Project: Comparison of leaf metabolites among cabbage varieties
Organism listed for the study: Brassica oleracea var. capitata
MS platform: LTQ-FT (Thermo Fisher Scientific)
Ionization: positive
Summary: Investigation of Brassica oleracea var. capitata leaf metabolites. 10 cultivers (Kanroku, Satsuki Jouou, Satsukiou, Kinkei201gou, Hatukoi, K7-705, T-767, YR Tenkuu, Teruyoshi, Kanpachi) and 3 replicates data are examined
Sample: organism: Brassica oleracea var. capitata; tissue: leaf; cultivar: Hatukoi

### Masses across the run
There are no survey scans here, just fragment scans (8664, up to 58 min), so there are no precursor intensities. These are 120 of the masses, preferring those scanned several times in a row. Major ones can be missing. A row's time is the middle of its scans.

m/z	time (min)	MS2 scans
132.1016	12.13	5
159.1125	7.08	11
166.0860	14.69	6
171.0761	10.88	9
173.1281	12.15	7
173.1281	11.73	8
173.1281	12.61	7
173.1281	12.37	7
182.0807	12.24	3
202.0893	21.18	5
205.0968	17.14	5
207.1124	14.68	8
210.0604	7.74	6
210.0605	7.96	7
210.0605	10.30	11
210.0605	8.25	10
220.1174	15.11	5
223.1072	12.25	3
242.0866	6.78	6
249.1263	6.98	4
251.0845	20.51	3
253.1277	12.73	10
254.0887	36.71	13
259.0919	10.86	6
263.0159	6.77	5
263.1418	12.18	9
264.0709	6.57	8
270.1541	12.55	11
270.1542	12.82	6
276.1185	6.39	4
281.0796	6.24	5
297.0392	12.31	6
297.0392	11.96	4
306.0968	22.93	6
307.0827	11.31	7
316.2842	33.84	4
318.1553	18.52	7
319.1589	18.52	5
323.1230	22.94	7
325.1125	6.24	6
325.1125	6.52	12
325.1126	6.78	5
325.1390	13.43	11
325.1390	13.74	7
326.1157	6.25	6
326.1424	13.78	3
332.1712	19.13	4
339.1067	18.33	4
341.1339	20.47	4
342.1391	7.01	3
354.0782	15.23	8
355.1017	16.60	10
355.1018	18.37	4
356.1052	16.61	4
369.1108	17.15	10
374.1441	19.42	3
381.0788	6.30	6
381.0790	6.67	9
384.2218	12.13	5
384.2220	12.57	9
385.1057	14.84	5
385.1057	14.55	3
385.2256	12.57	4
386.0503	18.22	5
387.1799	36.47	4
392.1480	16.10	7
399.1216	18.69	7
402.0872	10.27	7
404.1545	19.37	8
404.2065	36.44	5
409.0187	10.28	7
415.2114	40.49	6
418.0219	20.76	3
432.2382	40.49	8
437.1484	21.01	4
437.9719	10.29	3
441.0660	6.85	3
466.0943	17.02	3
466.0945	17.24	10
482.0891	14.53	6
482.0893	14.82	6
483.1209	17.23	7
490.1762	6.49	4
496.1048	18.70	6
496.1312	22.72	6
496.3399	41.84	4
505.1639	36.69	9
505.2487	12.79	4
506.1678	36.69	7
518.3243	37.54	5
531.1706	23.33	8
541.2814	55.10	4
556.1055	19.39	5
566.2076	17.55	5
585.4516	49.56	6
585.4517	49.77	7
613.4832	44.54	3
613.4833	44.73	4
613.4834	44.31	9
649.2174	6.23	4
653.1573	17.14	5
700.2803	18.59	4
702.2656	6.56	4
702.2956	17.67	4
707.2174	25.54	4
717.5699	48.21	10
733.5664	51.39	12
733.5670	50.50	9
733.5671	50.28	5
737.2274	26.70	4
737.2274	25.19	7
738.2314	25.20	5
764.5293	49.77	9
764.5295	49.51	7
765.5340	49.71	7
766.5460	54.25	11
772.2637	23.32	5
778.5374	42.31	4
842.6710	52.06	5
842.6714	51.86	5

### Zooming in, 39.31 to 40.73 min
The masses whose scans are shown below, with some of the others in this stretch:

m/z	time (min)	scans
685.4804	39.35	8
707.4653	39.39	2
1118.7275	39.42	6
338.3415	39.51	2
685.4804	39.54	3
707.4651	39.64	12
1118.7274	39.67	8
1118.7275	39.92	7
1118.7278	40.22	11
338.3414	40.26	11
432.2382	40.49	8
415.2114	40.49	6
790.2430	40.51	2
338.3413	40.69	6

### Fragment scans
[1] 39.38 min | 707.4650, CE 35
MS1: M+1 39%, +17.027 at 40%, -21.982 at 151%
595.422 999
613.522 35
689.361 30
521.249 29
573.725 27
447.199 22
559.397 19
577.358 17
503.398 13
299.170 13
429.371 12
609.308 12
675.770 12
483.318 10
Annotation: Best ion formula, uncertain: C38H69NaO8P+. Another ion of the same compound would help confirm this.

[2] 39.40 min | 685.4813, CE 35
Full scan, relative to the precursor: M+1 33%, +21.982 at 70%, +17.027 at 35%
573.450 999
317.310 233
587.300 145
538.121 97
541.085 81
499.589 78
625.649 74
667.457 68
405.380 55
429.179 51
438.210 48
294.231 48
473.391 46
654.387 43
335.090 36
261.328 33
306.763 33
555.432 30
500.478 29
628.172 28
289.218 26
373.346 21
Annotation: A weak lead: PA 35:3, C38H69O8P, [M+H]+. This scan alone may not settle the call.
Peak assignments: 573.450 C36H61O5+

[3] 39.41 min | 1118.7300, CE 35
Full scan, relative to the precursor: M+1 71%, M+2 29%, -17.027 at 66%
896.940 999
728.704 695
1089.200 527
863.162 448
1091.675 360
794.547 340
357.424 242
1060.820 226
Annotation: Best ion formula, uncertain: C60H96N9O11+. Another ion of the same compound would help confirm this. Much of the strong signal is not assigned to this ion.

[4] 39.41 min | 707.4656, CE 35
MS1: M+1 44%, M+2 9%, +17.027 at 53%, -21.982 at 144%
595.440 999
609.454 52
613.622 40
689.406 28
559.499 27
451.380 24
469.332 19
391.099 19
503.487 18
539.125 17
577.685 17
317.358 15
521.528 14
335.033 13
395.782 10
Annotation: A weak lead: PA 35:3, C38H69O8P, [M+Na]+. Another ion of the same compound would help confirm this.
Peak assignments: 595.440 C38H59O5+

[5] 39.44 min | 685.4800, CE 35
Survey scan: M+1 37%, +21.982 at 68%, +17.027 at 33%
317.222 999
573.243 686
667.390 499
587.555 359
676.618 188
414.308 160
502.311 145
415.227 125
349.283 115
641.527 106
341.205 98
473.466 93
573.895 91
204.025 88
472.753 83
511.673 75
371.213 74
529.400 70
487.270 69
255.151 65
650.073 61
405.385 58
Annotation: Best ion formula, uncertain: C38H70O8P+. This scan alone may not settle the call. Much of the strong signal is not assigned to this ion.

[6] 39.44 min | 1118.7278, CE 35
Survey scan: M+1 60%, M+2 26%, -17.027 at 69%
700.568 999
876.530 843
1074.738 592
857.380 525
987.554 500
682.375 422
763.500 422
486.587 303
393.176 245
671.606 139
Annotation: Best ion formula, uncertain: C60H96N9O11+. Another ion of the same compound would help confirm this.
Peak assignments: 1074.738 C59H96N9O9+ (CO2 lost)

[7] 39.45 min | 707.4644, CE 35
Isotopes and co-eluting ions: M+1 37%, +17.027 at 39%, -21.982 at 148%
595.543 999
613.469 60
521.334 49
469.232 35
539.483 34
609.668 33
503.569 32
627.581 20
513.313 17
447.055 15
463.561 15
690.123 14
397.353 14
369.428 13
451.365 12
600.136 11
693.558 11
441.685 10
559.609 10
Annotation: Best ion formula, uncertain: C38H69NaO8P+. Another ion of the same compound would help confirm this. Much of the strong signal is not assigned to this ion.

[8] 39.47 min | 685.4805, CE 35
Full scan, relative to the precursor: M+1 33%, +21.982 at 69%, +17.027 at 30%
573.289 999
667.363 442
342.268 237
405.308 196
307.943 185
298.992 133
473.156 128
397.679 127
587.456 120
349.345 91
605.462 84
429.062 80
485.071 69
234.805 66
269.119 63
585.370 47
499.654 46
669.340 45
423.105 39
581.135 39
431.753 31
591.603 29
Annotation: Best ion formula, uncertain: C38H70O8P+. This scan alone may not settle the call. Much of the strong signal is not assigned to this ion.

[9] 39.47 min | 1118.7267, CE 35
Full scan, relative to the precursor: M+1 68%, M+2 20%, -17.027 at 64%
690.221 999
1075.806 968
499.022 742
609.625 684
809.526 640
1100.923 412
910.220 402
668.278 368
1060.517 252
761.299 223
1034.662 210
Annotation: Best ion formula, uncertain: C60H96N9O11+. Another ion of the same compound would help confirm this. Much of the strong signal is not assigned to this ion.

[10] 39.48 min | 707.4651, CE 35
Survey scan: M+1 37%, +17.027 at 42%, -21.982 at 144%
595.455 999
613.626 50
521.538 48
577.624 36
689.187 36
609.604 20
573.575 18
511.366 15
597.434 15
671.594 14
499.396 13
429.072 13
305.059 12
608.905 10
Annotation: Best ion formula, uncertain: C38H69NaO8P+. Another ion of the same compound would help confirm this.

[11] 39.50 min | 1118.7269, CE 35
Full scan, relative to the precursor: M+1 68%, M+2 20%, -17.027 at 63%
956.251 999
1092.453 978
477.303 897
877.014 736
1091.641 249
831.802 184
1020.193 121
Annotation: Best ion formula, uncertain: C60H96N9O11+. Another ion of the same compound would help confirm this. Much of the strong signal is not assigned to this ion.

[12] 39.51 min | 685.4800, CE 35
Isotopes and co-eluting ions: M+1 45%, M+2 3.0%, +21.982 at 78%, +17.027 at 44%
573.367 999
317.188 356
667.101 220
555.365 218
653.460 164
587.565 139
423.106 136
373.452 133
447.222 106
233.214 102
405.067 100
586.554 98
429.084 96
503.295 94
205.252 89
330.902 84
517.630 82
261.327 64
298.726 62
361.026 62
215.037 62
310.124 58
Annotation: Best ion formula, uncertain: C38H70O8P+. This scan alone may not settle the call. Much of the strong signal is not assigned to this ion.

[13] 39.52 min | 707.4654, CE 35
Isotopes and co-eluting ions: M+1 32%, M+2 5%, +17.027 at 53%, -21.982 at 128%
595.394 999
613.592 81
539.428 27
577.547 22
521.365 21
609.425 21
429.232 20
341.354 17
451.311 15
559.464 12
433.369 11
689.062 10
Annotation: Best ion formula, uncertain: C38H69NaO8P+. Another ion of the same compound would help confirm this.

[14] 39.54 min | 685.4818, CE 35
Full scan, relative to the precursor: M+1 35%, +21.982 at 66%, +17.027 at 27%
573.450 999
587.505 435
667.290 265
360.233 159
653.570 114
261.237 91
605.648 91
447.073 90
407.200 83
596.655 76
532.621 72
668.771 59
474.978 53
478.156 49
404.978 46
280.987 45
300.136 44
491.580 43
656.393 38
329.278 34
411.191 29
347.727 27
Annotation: A weak lead: PA 35:3, C38H69O8P, [M+H]+.
Peak assignments: 573.450 C36H61O5+; 587.505 C38H67O4+ (H3PO4 lost)

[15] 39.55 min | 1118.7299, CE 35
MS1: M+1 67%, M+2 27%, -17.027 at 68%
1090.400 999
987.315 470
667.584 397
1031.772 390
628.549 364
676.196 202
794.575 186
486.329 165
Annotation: Best ion formula, uncertain: C60H96N9O11+. Another ion of the same compound would help confirm this. Much of the strong signal is not assigned to this ion.

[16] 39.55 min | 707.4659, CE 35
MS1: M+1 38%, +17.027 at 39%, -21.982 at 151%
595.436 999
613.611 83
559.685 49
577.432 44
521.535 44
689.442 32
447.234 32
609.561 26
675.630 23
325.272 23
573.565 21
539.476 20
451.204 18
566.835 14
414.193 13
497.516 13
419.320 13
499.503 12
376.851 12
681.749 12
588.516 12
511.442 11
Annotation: A weak lead: PA 35:3, C38H69O8P, [M+Na]+. Another ion of the same compound would help confirm this.
Peak assignments: 577.432 C33H63NaO4P+

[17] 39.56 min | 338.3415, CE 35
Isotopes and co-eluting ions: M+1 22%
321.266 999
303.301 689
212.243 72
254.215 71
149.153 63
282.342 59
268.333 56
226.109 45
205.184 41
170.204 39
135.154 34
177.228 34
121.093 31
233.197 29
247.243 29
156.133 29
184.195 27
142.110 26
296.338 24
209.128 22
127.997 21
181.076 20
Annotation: Best ion formula, uncertain: C22H44NO+. This scan alone may not settle the call. Much of the strong signal is not assigned to this ion.

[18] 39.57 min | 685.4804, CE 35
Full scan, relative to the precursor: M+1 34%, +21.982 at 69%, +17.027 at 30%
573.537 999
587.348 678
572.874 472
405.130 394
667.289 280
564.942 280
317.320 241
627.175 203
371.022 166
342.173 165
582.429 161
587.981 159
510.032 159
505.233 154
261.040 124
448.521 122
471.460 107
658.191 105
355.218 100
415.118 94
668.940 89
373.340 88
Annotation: Best ion formula, uncertain: C38H70O8P+. This scan alone may not settle the call. Much of the strong signal is not assigned to this ion.

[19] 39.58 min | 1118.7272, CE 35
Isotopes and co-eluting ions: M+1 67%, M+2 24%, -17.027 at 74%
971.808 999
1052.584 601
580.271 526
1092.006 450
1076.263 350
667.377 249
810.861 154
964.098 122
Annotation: Best ion formula, uncertain: C60H96N9O11+. Another ion of the same compound would help confirm this. Much of the strong signal is not assigned to this ion.

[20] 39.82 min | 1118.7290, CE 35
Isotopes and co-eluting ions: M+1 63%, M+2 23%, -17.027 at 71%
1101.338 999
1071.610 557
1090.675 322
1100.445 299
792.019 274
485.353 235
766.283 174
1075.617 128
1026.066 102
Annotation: Best ion formula, uncertain: C60H96N9O11+. Another ion of the same compound would help confirm this. Much of the strong signal is not assigned to this ion.

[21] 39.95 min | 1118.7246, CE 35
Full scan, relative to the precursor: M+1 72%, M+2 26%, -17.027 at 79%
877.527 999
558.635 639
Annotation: Best ion formula, uncertain: C60H96N9O11+. Another ion of the same compound would help confirm this.

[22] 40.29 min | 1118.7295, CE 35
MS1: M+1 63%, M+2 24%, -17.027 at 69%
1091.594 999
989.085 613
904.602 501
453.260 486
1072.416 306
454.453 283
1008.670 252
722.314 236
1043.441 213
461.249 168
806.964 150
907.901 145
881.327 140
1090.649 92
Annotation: Best ion formula, uncertain: C60H96N9O11+. Another ion of the same compound would help confirm this. Much of the strong signal is not assigned to this ion.

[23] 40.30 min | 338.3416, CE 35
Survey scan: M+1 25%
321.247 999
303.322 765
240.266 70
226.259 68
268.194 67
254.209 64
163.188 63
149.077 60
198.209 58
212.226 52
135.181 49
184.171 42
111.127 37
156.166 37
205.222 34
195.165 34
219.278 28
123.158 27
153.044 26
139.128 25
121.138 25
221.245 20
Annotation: Ion formula C22H44NO+; adduct and structure open. This scan alone may not settle the call. Much of the strong signal is not assigned to this ion.

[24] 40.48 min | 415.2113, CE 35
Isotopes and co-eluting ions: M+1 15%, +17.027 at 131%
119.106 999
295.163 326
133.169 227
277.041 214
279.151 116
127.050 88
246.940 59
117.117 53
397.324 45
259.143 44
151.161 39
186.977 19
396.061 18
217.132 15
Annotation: Best ion formula, uncertain: C24H31O6+. Another ion of the same compound would help confirm this.
Peak assignments: 119.106 C6H15O2+

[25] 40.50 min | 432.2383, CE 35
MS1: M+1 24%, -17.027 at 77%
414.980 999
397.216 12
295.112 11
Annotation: Best ion formula, uncertain: C24H34NO6+. This scan alone may not settle the call. Much of the strong signal is not assigned to this ion.

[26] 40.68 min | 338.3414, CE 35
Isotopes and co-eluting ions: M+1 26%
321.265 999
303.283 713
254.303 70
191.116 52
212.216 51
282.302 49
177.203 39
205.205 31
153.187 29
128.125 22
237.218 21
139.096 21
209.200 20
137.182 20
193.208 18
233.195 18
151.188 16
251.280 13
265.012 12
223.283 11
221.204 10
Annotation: Ion formula C22H44NO+; adduct and structure open. This scan alone may not settle the call. Much of the strong signal is not assigned to this ion.

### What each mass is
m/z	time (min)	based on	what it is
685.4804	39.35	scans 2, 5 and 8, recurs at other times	tentatively PA 35:3, C38H69O8P [M+H]+ (perhaps background, or a peak's tail)
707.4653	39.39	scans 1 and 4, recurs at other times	tentatively PA 35:3, C38H69O8P [M+Na]+ (perhaps background, or a peak's tail)
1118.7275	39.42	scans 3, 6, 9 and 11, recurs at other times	tentatively C60H96N9O11+ (the spectrum may be mixed) (perhaps background, or a peak's tail)
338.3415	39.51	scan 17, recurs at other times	tentatively C22H44NO+ (the spectrum may be mixed) (perhaps background, or a peak's tail)
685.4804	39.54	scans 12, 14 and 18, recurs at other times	tentatively PA 35:3, C38H69O8P [M+H]+ (perhaps background, or a peak's tail)
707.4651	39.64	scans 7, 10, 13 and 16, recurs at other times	tentatively PA 35:3, C38H69O8P [M+Na]+ (perhaps background, or a peak's tail)
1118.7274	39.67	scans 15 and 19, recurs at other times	tentatively C60H96N9O11+ (the spectrum may be mixed) (perhaps background, or a peak's tail)
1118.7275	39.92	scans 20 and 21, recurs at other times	tentatively C60H96N9O11+ (the spectrum may be mixed) (perhaps background, or a peak's tail)
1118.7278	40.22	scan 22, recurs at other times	tentatively C60H96N9O11+ (the spectrum may be mixed) (perhaps background, or a peak's tail)
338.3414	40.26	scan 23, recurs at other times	probably C22H44NO+ (the spectrum may be mixed) (perhaps background, or a peak's tail)
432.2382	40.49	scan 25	tentatively C24H34NO6+ (the spectrum may be mixed)
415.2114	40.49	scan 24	tentatively C24H31O6+
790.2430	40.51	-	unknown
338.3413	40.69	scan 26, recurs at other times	probably C22H44NO+ (the spectrum may be mixed) (perhaps background, or a peak's tail)